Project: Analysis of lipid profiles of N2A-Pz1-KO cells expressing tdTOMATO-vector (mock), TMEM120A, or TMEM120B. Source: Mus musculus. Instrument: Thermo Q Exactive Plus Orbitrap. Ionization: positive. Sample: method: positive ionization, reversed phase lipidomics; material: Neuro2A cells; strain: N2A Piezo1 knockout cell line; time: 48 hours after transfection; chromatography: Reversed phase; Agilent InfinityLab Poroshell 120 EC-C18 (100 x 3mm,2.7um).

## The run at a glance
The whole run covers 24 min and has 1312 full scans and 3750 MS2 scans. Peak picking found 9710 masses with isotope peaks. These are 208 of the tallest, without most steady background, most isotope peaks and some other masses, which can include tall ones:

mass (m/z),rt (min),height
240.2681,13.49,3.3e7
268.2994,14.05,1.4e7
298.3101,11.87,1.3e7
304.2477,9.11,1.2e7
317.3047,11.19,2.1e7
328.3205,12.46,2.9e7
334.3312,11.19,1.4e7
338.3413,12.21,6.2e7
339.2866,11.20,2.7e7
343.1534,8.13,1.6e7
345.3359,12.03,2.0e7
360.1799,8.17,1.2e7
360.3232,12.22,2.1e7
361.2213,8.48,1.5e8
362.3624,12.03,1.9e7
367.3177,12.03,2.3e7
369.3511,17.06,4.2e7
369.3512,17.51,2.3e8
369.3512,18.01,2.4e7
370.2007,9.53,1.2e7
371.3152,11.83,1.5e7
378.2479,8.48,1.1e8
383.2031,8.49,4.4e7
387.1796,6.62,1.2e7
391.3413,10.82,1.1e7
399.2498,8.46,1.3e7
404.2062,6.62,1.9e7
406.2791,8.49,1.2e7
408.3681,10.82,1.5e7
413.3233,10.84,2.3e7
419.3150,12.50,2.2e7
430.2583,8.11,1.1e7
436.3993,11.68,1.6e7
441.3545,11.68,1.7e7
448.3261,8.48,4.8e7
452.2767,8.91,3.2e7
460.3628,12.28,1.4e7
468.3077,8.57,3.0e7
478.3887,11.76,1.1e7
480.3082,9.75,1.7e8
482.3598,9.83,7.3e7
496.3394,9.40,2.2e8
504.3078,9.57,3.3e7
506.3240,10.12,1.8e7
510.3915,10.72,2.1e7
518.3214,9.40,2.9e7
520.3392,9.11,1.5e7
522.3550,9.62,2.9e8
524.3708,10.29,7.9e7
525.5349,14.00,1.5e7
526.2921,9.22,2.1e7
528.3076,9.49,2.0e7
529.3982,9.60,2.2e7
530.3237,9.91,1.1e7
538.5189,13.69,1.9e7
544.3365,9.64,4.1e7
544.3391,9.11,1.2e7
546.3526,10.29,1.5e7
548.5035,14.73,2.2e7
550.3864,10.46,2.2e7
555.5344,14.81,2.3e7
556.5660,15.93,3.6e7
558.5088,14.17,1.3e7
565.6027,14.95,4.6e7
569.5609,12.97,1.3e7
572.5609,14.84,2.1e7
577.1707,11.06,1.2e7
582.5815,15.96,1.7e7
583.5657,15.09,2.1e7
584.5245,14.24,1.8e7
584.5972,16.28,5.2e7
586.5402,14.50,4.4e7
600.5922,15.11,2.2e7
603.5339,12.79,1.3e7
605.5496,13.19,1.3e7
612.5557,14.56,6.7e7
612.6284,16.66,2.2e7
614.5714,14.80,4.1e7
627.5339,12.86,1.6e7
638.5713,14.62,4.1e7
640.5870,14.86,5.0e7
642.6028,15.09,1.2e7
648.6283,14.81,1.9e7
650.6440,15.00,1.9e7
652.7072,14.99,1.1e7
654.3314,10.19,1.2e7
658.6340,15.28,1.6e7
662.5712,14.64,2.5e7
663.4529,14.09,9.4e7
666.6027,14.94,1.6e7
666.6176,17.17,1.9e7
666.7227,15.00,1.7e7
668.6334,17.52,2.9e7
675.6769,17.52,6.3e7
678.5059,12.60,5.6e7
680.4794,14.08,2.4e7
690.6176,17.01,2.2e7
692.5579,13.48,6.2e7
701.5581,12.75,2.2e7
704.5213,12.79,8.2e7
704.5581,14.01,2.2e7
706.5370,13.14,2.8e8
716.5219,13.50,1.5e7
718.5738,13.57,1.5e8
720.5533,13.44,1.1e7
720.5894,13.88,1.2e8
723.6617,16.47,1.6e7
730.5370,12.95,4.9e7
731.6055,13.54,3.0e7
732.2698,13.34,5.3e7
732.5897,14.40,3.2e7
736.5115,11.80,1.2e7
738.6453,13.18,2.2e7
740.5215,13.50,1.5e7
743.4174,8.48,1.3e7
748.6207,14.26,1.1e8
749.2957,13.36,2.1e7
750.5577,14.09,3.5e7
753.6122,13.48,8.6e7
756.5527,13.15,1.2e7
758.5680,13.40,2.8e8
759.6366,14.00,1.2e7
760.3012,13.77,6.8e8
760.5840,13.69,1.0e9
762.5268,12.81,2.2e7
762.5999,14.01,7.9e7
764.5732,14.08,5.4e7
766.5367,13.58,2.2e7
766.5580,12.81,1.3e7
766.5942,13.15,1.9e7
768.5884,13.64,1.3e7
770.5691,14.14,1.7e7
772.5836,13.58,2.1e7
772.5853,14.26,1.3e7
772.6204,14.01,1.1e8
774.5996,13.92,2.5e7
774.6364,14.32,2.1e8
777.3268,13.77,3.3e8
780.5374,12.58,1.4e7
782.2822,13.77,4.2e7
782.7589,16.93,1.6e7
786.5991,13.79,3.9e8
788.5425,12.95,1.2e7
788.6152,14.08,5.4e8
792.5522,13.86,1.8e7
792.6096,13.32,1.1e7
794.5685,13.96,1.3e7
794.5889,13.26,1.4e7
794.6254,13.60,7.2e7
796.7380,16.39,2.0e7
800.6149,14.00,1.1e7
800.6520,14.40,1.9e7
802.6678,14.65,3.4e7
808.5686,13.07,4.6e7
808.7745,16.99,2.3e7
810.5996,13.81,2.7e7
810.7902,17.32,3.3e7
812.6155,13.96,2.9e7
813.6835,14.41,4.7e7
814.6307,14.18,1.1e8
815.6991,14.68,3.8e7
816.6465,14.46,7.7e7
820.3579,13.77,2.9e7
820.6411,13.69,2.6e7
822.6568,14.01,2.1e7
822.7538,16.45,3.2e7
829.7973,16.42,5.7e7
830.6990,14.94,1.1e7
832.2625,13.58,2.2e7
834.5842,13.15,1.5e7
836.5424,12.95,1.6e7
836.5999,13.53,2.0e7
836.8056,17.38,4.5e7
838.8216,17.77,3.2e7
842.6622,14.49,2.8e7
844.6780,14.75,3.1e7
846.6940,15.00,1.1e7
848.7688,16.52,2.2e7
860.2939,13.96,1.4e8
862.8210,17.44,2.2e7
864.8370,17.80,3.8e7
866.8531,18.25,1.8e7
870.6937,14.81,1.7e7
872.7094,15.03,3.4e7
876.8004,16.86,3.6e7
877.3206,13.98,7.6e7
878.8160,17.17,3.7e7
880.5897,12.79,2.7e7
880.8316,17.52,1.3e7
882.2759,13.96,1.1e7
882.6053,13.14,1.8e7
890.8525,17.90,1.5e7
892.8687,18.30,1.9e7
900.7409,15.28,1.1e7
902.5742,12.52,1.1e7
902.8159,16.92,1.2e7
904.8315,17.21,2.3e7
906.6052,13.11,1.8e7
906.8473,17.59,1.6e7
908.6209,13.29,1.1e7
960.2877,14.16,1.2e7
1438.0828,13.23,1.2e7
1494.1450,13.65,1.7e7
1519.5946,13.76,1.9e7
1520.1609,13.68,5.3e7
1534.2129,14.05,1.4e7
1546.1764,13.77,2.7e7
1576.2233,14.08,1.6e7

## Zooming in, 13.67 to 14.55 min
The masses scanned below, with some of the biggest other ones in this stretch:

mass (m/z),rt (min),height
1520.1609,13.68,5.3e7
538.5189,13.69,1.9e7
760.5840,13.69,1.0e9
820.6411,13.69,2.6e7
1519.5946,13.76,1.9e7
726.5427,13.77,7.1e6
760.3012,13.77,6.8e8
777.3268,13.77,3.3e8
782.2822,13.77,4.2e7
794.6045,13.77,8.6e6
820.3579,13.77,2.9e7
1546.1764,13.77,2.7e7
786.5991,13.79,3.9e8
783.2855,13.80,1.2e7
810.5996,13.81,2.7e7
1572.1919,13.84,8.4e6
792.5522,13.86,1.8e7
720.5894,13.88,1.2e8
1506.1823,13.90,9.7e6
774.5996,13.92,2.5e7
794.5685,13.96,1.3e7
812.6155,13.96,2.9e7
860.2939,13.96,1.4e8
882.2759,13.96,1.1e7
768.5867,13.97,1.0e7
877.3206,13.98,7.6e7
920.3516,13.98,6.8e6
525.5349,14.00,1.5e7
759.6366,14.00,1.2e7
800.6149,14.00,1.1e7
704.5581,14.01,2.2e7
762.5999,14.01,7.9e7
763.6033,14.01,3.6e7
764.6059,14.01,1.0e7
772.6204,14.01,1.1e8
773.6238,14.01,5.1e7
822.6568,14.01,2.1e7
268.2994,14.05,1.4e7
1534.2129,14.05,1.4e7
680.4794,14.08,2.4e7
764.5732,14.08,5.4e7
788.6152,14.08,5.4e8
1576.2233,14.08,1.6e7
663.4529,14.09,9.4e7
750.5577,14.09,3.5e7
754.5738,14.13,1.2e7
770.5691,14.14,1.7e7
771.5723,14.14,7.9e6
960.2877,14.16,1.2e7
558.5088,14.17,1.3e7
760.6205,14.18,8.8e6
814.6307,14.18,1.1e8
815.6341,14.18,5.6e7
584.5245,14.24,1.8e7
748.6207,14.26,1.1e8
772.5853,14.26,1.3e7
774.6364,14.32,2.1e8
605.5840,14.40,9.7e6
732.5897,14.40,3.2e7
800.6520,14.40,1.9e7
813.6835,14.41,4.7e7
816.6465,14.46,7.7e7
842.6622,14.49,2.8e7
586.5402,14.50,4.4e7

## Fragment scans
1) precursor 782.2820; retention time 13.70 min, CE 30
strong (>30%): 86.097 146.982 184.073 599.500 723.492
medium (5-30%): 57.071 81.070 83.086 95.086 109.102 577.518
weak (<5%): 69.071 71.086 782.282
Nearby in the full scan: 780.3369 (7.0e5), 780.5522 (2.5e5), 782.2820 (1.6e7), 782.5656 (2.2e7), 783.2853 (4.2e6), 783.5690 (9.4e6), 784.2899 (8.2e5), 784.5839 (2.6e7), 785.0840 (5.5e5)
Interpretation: Low-mass fragments fit 109.102 C8H13+, 95.086 C7H11+, 86.097 C5H12N+, 83.086 C6H11+, 81.070 C6H9+. No formula scored well. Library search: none. The spectrum may be mixed.

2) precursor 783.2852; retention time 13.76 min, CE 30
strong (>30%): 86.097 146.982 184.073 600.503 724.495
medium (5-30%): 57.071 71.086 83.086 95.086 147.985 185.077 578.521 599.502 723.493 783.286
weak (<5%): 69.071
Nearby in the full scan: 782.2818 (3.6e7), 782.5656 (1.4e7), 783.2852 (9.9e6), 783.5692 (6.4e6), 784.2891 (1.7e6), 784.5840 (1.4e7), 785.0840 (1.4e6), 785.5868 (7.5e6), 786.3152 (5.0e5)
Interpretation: Low-mass fragments fit 95.086 C7H11+, 86.097 C5H12N+, 83.086 C6H11+, 71.086 C5H11+. No formula scored well. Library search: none.

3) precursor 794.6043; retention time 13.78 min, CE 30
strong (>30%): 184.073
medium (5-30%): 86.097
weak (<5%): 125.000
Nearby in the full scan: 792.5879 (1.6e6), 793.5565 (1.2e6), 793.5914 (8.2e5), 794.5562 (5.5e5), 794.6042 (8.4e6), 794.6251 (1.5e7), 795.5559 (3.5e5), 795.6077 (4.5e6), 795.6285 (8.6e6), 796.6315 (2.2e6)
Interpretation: Ion C46H85NO7P+, likely [M+H]+ of C46H84NO7P; structure open. Confidence 0.96. Class: Glycerophospholipids.

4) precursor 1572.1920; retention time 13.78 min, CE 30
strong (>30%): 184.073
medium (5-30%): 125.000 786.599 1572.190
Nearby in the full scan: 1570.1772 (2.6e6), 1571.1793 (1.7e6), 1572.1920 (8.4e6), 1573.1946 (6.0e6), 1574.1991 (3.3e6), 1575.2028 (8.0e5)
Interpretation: A weak lead: PC 36:2, C44H84NO8P, [2M+H]+. This ion alone may not settle the call. Confidence 0.64.

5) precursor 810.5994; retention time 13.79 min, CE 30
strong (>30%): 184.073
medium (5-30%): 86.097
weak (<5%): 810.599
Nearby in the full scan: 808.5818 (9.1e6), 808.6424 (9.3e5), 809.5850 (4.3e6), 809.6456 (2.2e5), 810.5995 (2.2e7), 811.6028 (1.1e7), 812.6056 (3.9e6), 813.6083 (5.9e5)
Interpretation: Ion C46H85NO8P+, likely [M+H]+ of C46H84NO8P; structure open. Confidence 0.93. Class: Glycerophospholipids.

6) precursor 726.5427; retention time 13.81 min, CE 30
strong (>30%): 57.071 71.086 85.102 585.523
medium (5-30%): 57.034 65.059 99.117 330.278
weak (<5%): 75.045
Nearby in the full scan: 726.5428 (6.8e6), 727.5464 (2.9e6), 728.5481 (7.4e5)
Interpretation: Best ion formula, uncertain: C41H77NO7P+. Confidence 0.84. Class: Glycerophospholipids.

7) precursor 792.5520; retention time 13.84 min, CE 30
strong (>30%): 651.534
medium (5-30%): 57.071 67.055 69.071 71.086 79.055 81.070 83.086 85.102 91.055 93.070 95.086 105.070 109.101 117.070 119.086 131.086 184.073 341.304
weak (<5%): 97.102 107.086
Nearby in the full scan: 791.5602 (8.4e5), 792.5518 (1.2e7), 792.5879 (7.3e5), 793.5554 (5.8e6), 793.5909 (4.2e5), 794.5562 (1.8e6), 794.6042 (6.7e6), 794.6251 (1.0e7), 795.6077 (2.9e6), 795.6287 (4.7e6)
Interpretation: Precursor loses C2H8NO4P to 651.534. The ion is C45H79NO8P+.

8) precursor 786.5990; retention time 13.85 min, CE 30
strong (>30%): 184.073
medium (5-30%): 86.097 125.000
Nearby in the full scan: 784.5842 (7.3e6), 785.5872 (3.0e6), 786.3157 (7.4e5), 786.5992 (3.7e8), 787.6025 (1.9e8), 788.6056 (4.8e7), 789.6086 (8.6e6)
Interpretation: Elutes with scan 4, and the two masses fit one molecule, C44H84NO8P, as [2M+H]+ there and [M+H]+ here. phosphatidylcholine; PC 36:2; C44H84NO8P; [M+H]+.

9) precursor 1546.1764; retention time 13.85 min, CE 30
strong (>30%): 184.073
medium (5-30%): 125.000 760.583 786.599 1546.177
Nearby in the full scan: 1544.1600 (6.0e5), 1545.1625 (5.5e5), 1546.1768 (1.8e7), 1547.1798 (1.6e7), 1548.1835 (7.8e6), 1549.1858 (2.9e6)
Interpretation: A weak lead: PC 34:0, C42H84NO8P, [2M+Na]+. This ion alone may not settle the call. Confidence 0.54.

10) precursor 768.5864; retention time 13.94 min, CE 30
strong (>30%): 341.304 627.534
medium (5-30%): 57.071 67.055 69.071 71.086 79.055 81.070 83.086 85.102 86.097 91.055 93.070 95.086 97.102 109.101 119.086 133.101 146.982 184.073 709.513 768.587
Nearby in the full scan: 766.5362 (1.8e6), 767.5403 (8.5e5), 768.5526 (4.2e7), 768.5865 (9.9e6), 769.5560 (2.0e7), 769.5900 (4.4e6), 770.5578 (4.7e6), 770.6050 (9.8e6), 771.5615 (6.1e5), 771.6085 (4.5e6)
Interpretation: Best ion formula, uncertain: C44H83NO7P+. A better scan would help confirm this. The spectrum may be mixed.

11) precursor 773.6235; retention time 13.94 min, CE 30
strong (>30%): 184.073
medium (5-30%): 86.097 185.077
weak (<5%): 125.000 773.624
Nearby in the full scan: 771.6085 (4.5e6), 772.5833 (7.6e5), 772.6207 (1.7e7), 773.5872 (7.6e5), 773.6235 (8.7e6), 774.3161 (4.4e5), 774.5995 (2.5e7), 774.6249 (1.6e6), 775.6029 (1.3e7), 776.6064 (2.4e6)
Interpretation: Lipid PC O-36:2 (C44H86NO7P, [M+H]+); chains and positions are not fixed. What was isolated is the M+1 isotope of that ion. Confidence 0.92.

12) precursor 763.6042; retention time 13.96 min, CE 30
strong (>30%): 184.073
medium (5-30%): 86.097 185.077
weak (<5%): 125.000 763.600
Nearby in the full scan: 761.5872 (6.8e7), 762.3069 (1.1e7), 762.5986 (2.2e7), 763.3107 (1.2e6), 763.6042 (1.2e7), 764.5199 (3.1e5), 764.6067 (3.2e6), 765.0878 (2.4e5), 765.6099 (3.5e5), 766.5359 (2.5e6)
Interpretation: Probably PC 34:0, C42H84NO8P, as [M+H]+. What was isolated is the M+1 isotope of that ion. Confidence 0.88.

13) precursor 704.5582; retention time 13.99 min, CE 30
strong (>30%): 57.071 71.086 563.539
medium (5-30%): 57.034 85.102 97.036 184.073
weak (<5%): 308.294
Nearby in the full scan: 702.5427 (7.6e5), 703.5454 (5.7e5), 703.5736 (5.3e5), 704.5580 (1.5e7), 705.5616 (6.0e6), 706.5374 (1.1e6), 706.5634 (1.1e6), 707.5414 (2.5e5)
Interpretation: The ion is C39H79NO7P+. Confidence 0.97. Class: Glycerophospholipids.

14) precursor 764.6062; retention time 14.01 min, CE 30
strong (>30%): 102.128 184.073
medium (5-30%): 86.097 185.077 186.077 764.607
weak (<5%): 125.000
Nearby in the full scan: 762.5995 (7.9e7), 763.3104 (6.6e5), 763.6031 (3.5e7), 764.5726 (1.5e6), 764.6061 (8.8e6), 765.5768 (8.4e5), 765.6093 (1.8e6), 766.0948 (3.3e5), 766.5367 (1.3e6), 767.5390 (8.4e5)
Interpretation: Probably PC 34:0, C42H84NO8P, as [M+H]+. What was isolated is the M+2 isotope of that ion. Confidence 0.80.

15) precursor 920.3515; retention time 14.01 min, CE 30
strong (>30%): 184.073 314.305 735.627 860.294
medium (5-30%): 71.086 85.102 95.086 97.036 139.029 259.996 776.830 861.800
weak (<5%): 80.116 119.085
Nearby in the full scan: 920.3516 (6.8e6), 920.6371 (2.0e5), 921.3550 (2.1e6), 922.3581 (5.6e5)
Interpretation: Low-mass fragments fit 95.086 C7H11+, 85.102 C6H13+, 71.086 C5H11+. No formula scored well. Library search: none.

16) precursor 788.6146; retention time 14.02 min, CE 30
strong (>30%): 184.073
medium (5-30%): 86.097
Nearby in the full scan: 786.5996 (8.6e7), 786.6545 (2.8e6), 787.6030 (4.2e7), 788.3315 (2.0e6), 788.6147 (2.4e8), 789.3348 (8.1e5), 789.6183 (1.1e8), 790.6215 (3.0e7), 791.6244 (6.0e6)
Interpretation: Lipid PC 36:1 (C44H86NO8P, [M+H]+); chains and positions are not fixed. Confidence 0.96.

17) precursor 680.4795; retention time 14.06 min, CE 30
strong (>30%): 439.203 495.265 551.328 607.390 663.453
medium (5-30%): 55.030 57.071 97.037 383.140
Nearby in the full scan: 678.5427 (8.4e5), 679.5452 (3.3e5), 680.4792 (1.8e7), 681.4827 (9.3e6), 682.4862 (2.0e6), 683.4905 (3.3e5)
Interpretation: The ion is C42H67NO4P+.

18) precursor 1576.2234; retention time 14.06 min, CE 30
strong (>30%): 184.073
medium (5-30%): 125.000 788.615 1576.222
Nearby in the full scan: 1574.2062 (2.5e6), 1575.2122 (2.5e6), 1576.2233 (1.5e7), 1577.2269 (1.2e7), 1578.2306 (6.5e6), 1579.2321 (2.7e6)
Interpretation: Comes out with scan 16, and the two masses fit one molecule, C44H86NO8P, as [M+H]+ there and [2M+H]+ here. Lipid PC 36:1 (C44H86NO8P, [2M+H]+); chains and positions are not fixed. This ion alone may not settle the call. Confidence 0.90.

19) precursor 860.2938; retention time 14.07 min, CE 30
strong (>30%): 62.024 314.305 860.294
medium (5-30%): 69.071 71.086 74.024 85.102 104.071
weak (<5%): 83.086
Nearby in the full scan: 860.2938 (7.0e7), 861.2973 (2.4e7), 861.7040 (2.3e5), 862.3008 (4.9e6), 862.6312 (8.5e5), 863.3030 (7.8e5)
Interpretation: Low-mass fragments fit 104.071 C4H10NO2+, 85.102 C6H13+, 74.024 C2H4NO2+. No formula scored well. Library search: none.

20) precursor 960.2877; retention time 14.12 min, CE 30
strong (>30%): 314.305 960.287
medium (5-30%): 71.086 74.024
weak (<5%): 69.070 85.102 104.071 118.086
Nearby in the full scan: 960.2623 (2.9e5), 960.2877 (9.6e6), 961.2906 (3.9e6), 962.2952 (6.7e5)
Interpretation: Low-mass fragments fit 104.071 C4H10NO2+, 85.102 C6H13+, 74.024 C2H4NO2+. No formula scored well. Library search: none.

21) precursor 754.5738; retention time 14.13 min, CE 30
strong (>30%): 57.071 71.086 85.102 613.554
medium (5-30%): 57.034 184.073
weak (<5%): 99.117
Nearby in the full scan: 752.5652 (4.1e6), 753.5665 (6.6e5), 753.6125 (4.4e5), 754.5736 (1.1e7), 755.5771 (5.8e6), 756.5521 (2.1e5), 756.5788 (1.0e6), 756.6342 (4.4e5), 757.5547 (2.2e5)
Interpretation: Best ion formula, uncertain: C43H81NO7P+. Confidence 0.86. Class: Glycerophospholipids.

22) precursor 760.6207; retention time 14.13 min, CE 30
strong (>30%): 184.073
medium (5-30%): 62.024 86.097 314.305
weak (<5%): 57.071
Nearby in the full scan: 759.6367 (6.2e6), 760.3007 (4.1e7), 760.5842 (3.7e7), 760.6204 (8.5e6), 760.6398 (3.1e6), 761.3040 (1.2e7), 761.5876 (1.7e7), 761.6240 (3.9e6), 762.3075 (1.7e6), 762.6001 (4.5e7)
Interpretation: Probably PC O-35:1, C43H86NO7P, as [M+H]+. Confidence 0.90. The spectrum may be mixed.

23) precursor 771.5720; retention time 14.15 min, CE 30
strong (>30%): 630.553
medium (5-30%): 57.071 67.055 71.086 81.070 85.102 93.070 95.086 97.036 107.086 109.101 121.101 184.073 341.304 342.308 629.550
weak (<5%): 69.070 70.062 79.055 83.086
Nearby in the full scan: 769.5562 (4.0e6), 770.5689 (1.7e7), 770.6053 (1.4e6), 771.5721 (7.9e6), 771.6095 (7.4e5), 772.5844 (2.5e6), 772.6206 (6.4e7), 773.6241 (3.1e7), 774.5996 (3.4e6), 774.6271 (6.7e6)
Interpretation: The ion is C43H81NO8P+. Confidence 0.98. Class: Glycerophospholipids. What was isolated is the M+1 isotope of that ion.

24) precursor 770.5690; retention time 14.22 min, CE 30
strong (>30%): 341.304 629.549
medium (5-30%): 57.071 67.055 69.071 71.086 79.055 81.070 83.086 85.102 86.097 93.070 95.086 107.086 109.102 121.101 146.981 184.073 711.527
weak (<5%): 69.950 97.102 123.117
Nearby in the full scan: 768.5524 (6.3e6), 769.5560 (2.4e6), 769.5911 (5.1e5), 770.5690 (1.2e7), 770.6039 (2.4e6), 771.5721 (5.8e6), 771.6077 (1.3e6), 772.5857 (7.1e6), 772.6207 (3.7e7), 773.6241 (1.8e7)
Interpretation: The ion is C43H81NO8P+.

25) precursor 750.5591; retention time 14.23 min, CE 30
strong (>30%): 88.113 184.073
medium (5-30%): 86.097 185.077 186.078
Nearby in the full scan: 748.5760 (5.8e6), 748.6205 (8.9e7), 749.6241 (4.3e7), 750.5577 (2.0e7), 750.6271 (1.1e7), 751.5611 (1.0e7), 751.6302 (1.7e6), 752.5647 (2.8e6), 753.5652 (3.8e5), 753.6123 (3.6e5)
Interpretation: Low-mass fragments fit 88.113 C5H14N+, 86.097 C5H12N+. No formula scored well. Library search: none.

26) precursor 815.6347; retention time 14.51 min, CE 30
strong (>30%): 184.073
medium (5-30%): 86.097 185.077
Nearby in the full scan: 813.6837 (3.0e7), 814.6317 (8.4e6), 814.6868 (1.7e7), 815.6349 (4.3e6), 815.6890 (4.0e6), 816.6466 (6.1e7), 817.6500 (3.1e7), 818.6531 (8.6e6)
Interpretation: Lipid PC 38:2 (C46H88NO8P, [M+H]+); chains and positions are not fixed. What was isolated is the M+1 isotope of that ion. Confidence 0.93.

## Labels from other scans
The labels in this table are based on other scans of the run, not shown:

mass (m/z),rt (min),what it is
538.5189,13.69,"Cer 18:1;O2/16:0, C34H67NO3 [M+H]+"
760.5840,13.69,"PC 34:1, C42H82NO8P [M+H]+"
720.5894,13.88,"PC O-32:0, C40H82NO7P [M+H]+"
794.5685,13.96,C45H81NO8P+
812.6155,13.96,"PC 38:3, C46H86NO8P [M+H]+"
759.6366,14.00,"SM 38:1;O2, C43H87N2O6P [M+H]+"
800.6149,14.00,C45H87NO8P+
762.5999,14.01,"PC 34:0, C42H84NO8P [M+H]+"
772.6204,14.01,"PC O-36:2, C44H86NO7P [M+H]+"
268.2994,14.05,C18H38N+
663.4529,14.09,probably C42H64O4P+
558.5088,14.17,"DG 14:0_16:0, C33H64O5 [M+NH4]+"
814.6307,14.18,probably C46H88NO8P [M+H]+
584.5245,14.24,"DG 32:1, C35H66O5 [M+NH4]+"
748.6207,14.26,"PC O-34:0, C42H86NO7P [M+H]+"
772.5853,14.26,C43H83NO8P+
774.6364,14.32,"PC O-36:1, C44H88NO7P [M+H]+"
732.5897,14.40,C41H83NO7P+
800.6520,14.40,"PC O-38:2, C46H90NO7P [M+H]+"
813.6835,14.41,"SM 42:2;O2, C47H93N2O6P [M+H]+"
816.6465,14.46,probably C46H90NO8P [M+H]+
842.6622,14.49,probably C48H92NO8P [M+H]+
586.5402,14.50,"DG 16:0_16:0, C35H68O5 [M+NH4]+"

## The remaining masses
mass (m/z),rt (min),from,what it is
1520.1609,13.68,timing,probably [2M+H]+ of the molecule that gives 760.5840 (PC 34:1)
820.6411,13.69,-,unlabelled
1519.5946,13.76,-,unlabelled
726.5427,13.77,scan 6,tentatively C41H77NO7P+
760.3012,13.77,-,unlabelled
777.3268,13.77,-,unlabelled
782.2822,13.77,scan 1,unlabelled
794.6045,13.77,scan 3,probably C46H84NO7P [M+H]+
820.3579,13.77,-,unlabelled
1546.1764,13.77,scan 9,"tentatively PC 34:0, C42H84NO8P [2M+Na]+"
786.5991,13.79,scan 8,"PC 36:2, C44H84NO8P [M+H]+"
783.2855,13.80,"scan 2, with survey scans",probably an isotope peak of 782.2822
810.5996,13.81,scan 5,probably C46H84NO8P [M+H]+
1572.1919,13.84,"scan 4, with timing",probably [2M+H]+ of the molecule that gives 786.5991 (PC 36:2)
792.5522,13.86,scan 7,probably C45H79NO8P+
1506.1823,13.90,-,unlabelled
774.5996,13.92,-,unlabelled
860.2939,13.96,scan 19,unlabelled
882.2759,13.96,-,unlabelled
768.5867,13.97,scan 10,tentatively C44H83NO7P+ (the spectrum may be mixed)
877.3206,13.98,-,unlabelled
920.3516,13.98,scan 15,unlabelled
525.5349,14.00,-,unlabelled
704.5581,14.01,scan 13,C39H79NO7P+
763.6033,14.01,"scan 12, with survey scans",probably an isotope peak of 762.5999
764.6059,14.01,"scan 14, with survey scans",probably an isotope peak of 762.5999
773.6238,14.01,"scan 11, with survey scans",probably an isotope peak of 772.6204
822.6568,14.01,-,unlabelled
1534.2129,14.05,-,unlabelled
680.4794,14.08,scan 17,probably C42H67NO4P+
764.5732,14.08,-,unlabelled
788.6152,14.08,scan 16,"PC 36:1, C44H86NO8P [M+H]+"
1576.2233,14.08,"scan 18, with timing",probably [2M+H]+ of the molecule that gives 788.6152 (PC 36:1)
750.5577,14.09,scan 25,unlabelled
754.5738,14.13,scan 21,tentatively C43H81NO7P+
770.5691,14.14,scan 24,probably C43H81NO8P+
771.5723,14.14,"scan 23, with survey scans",probably an isotope peak of 770.5691
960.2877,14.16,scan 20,unlabelled
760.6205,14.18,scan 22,"likely PC O-35:1, C43H86NO7P [M+H]+ (the spectrum may be mixed)"
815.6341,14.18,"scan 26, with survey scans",probably an isotope peak of 814.6307
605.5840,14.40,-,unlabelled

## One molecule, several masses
- At 13.69 min, 2 masses probably come from one molecule, PC 34:1 (C42H82NO8P): 760.5840 [M+H]+ and 1520.1609 [2M+H]+.
- At 13.79 min, 2 masses probably come from one molecule, PC 36:2 (C44H84NO8P): 786.5991 [M+H]+ and 1572.1919 [2M+H]+.
- At 14.08 min, 2 masses probably come from one molecule, PC 36:1 (C44H86NO8P): 788.6152 [M+H]+ and 1576.2233 [2M+H]+.